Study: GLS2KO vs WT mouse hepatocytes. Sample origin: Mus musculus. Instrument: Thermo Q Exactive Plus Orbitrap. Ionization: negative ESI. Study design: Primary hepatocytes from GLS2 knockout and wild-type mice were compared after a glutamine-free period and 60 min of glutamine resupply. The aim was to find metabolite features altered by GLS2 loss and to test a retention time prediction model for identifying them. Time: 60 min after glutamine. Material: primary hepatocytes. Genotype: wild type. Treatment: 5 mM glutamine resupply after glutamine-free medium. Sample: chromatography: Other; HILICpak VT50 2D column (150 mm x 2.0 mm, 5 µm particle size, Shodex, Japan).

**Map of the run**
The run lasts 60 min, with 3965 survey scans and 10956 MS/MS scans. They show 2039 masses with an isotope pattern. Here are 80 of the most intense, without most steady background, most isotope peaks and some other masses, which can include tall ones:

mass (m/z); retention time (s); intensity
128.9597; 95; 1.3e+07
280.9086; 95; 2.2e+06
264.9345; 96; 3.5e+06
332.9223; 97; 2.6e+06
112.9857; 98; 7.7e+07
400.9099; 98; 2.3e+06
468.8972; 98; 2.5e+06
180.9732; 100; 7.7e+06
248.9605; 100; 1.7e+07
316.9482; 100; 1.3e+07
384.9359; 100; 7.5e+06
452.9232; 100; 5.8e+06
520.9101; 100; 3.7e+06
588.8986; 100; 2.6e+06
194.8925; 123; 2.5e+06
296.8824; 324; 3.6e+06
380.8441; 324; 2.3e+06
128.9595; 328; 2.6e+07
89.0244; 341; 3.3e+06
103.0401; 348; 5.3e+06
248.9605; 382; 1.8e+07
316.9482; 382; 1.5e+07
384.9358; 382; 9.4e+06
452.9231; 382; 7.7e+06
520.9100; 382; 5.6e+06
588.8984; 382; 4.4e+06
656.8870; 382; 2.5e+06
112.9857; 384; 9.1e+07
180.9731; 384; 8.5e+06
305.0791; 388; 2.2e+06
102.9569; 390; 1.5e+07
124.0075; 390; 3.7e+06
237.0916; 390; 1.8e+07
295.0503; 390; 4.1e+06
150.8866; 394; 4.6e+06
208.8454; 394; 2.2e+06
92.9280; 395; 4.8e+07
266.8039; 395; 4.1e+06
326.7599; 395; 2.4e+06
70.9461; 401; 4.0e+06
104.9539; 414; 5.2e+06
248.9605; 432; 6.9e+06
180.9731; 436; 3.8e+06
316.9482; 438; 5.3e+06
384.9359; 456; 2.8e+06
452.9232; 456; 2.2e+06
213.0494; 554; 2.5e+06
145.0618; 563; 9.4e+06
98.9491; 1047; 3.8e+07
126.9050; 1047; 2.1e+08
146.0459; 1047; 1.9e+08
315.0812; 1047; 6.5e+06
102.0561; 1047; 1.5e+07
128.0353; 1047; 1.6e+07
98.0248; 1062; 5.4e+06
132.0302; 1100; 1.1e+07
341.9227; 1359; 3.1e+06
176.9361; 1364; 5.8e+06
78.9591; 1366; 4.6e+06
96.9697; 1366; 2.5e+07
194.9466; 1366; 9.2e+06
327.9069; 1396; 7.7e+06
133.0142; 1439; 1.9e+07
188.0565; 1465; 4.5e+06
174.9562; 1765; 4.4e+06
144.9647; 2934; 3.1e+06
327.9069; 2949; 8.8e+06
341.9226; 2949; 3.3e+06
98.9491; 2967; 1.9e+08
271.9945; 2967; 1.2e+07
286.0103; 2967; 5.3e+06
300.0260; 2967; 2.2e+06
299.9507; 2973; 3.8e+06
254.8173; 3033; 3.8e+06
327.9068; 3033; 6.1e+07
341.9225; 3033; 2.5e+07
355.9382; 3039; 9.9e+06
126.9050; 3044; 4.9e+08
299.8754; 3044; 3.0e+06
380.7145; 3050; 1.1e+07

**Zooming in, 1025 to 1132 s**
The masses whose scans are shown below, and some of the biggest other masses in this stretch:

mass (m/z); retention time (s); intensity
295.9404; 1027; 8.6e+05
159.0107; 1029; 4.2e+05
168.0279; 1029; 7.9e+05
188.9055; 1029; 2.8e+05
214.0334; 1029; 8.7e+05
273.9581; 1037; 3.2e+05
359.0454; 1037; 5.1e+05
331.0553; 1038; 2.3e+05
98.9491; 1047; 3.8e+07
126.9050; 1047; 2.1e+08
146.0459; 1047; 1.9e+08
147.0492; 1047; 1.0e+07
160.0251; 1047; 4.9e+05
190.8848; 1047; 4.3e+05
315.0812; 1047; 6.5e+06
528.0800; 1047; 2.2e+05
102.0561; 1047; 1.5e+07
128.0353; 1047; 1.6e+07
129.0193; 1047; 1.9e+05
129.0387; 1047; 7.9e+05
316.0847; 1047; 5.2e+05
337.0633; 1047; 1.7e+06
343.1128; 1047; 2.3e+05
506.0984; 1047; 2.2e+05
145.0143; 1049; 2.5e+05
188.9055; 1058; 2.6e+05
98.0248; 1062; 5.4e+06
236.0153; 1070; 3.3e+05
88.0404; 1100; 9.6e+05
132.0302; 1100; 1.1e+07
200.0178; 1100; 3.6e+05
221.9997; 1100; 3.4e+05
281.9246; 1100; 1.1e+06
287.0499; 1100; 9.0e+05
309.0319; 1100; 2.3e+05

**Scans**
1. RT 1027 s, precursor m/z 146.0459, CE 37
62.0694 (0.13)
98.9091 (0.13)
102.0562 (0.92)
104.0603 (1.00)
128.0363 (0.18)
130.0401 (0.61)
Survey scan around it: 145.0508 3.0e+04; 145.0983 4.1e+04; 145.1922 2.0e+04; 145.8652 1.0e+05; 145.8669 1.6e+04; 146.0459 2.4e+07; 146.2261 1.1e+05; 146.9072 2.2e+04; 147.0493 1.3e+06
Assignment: Ion formula C5H8NO4-; adduct and structure open. Some main peaks are unassigned, so the spectrum may be mixed.

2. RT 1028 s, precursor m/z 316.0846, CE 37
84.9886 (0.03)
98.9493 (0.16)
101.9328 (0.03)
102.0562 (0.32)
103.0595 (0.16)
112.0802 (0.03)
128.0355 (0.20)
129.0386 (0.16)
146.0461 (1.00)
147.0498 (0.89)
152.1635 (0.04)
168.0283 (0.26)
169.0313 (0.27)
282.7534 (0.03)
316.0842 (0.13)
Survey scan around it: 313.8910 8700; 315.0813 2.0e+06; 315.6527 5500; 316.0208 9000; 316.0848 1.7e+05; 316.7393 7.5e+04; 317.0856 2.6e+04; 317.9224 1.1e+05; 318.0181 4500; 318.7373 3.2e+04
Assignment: Not annotated.

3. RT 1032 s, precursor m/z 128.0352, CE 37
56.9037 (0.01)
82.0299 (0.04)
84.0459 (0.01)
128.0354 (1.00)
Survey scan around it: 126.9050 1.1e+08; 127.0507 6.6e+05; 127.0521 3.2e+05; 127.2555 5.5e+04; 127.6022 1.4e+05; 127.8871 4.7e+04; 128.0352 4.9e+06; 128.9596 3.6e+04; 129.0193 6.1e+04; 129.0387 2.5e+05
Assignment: Ion formula C5H6NO3-; adduct and structure open.
Peaks: 82.0299 C4H4NO- (CH2O2 lost) | 84.0459 C4H6NO- (CO2 lost) | 128.0354 C5H6NO3- (precursor)

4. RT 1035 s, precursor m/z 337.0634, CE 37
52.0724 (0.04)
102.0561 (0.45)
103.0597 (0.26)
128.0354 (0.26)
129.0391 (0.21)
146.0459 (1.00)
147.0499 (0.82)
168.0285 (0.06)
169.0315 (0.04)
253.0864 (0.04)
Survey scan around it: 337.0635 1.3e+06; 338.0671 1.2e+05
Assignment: Unassigned.

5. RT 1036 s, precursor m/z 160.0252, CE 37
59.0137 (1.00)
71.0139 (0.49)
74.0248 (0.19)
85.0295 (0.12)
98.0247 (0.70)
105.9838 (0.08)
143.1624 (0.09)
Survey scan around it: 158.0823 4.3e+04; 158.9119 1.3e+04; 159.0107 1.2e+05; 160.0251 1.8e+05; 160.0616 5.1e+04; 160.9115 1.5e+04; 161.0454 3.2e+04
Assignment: C5H6NO5-; most likely C5H7NO5 as [M-H]-. No structure assigned.
Peaks: 59.0137 C2H3O2- (C3H3NO3 lost) | 71.0139 C3H3O2- (C2H3NO3 lost) | 74.0248 C2H4NO2- (C3H2O3 lost) | 85.0295 C4H5O2- (CHNO3 lost) | 98.0247 C4H4NO2- (CH2O3 lost)
Chance of each structure for C5H7NO5 [M-H]-: 2-nitrosopentanedioic acid, O=NC(CCC(=O)O)C(=O)O 0.21 | other 0.79

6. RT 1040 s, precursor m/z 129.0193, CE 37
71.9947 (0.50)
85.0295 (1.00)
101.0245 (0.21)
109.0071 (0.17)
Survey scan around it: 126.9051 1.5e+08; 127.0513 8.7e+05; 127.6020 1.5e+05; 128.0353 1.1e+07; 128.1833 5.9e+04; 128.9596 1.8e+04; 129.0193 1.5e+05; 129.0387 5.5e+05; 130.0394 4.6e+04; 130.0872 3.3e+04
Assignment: C5H5O4-; most likely C5H6O4 as [M-H]-. No structure assigned. The spectrum may be mixed.
Peaks: 85.0295 C4H5O2- (CO2 lost) | 101.0245 C4H5O3- (CO lost)
Chance of each structure for C5H6O4 [M-H]-: 3-(oxiran-2-yl)-3-oxopropanoic acid, O=C(O)CC(=O)C1CO1 0.12 | 2-(4-oxooxetan-2-yl)acetic acid, O=C(O)CC1CC(=O)O1 0.09 | Itaconic acid, C=C(CC(=O)O)C(=O)O 0.08 | 3-acetyloxirane-2-carboxylic acid, CC(=O)C1OC1C(=O)O 0.04 | other 0.67

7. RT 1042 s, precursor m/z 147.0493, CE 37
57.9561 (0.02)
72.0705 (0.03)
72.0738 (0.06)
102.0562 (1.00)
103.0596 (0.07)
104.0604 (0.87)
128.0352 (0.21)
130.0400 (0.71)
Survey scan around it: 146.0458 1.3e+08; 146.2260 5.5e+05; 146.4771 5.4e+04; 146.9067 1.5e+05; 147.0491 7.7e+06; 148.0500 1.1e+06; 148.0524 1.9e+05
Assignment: Ion formula C5H8NO4-; adduct and structure open. What was isolated is the M+1 isotope of that ion.

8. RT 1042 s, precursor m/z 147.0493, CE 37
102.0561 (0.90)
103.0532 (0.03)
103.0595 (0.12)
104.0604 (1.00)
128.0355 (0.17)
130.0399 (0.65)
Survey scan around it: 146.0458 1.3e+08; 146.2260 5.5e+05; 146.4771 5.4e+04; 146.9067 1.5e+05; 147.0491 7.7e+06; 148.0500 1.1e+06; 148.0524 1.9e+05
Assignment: Ion formula C5H8NO4-; adduct and structure open. What was isolated is the M+1 isotope of that ion.

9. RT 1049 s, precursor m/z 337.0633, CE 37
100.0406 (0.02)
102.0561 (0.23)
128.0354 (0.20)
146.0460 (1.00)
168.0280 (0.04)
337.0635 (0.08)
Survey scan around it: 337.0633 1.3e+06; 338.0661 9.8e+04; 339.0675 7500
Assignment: Tentative formulas, best first: C9H13N4O10-, score 0.11.

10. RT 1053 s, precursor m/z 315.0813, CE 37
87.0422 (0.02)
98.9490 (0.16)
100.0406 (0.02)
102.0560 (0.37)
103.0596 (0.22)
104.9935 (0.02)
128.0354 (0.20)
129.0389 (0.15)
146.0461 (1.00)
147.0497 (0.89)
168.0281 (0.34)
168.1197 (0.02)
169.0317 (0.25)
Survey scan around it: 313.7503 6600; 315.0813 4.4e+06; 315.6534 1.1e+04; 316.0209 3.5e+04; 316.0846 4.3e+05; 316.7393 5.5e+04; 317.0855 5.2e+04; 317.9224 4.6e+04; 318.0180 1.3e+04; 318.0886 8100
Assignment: Unknown.

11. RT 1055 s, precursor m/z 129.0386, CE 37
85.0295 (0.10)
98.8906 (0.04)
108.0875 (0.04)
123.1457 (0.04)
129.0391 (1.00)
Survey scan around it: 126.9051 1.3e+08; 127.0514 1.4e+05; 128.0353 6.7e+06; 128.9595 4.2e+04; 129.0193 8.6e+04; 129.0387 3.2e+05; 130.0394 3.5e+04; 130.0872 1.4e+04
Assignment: Best ion formula, uncertain: C5H6NO3-. What was isolated is the M+1 isotope of that ion.

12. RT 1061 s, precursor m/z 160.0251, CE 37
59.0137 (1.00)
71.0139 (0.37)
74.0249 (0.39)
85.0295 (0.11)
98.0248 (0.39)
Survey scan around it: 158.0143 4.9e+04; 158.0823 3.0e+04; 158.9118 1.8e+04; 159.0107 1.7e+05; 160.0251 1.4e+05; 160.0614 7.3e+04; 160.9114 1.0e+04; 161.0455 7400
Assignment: C5H6NO5-; most likely C5H7NO5 as [M-H]-. No structure assigned.
Peaks: 59.0137 C2H3O2- (C3H3NO3 lost) | 71.0139 C3H3O2- (C2H3NO3 lost) | 74.0249 C2H4NO2- (C3H2O3 lost) | 85.0295 C4H5O2- (CHNO3 lost) | 98.0248 C4H4NO2- (CH2O3 lost)
Chance of each structure for C5H7NO5 [M-H]-: 2-nitrosopentanedioic acid, O=NC(CCC(=O)O)C(=O)O 0.21 | other 0.79

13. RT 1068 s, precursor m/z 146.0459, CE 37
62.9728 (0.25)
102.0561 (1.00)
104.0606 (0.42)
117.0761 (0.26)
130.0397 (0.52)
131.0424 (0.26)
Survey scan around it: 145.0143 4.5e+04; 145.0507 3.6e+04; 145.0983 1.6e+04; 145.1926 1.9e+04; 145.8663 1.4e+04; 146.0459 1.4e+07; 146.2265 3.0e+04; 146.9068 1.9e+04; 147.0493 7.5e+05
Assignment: Likely glutamic acid, NC(CCC(=O)O)C(=O)O (C5H9NO4, [M-H]-). Some main peaks are unassigned, so the spectrum may be mixed.

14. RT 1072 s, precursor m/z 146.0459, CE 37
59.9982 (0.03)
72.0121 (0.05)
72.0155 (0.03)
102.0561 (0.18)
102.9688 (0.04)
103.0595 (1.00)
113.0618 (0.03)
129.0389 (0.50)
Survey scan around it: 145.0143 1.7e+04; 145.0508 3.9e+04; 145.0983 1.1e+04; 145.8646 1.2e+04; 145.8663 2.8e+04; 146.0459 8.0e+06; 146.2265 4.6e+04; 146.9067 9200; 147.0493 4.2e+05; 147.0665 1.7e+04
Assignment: Ion formula C5H8NO4-; adduct and structure open. A better scan would help confirm this. Some main peaks are unassigned, so the spectrum may be mixed.

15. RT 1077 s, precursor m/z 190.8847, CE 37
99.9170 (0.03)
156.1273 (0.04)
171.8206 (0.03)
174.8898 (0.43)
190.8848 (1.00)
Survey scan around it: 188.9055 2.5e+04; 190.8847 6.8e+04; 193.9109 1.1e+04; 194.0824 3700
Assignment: Reads as inorganic or metal-containing ion.

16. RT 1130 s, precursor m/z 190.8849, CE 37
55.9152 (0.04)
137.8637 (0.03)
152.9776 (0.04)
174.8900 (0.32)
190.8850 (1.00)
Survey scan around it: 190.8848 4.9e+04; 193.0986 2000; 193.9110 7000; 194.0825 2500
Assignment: Reads as inorganic or metal-containing ion.

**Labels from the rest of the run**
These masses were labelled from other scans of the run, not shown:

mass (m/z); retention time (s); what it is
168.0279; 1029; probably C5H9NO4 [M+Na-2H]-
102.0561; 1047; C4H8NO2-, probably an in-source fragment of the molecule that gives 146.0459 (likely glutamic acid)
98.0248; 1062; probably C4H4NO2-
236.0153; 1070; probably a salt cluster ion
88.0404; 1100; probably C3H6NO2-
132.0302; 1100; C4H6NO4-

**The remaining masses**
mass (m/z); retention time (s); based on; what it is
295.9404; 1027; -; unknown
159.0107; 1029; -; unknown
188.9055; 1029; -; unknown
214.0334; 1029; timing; probably [M-H+HCOONa]- of the molecule that gives 168.0279 (C5H9NO4)
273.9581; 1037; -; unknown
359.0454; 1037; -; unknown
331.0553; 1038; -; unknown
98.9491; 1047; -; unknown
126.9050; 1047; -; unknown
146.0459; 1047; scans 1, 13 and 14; likely glutamic acid, C5H9NO4 [M-H]- (the spectrum may be mixed)
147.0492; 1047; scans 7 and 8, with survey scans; probably an isotope peak of 146.0459
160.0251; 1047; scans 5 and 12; probably C5H7NO5 [M-H]-
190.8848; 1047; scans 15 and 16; probably an inorganic or metal-containing ion
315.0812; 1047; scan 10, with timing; probably [2M+Na-2H]- of the molecule that gives 146.0459 (likely glutamic acid)
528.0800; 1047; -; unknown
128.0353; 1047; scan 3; C5H6NO3-
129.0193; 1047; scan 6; probably C5H6O4 [M-H]- (the spectrum may be mixed)
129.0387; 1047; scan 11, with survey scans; probably an isotope peak of 128.0353
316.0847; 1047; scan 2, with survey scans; probably an isotope peak of 315.0812
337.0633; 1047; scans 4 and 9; unknown
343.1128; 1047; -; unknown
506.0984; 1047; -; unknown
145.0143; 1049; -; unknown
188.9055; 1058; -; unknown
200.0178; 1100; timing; probably [M-H+HCOONa]- of the molecule that gives 132.0302 (C4H7NO4)
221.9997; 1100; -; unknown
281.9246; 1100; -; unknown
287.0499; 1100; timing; probably [2M+Na-2H]- of the molecule that gives 132.0302 (C4H7NO4)
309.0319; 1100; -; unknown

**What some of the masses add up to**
- At 1029 s, 2 masses probably come from one molecule, C5H9NO4: 168.0279 [M+Na-2H]- and 214.0334 [M-H+HCOONa]-.
- At 1047 s, 3 masses probably come from one molecule, likely glutamic acid (C5H9NO4): 146.0459 [M-H]-, 315.0812 [2M+Na-2H]- and 102.0561 fragment.
- At 1100 s, 3 masses probably come from one molecule, C4H7NO4: 132.0302 [M-H]-, 200.0178 [M-H+HCOONa]- and 287.0499 [2M+Na-2H]-.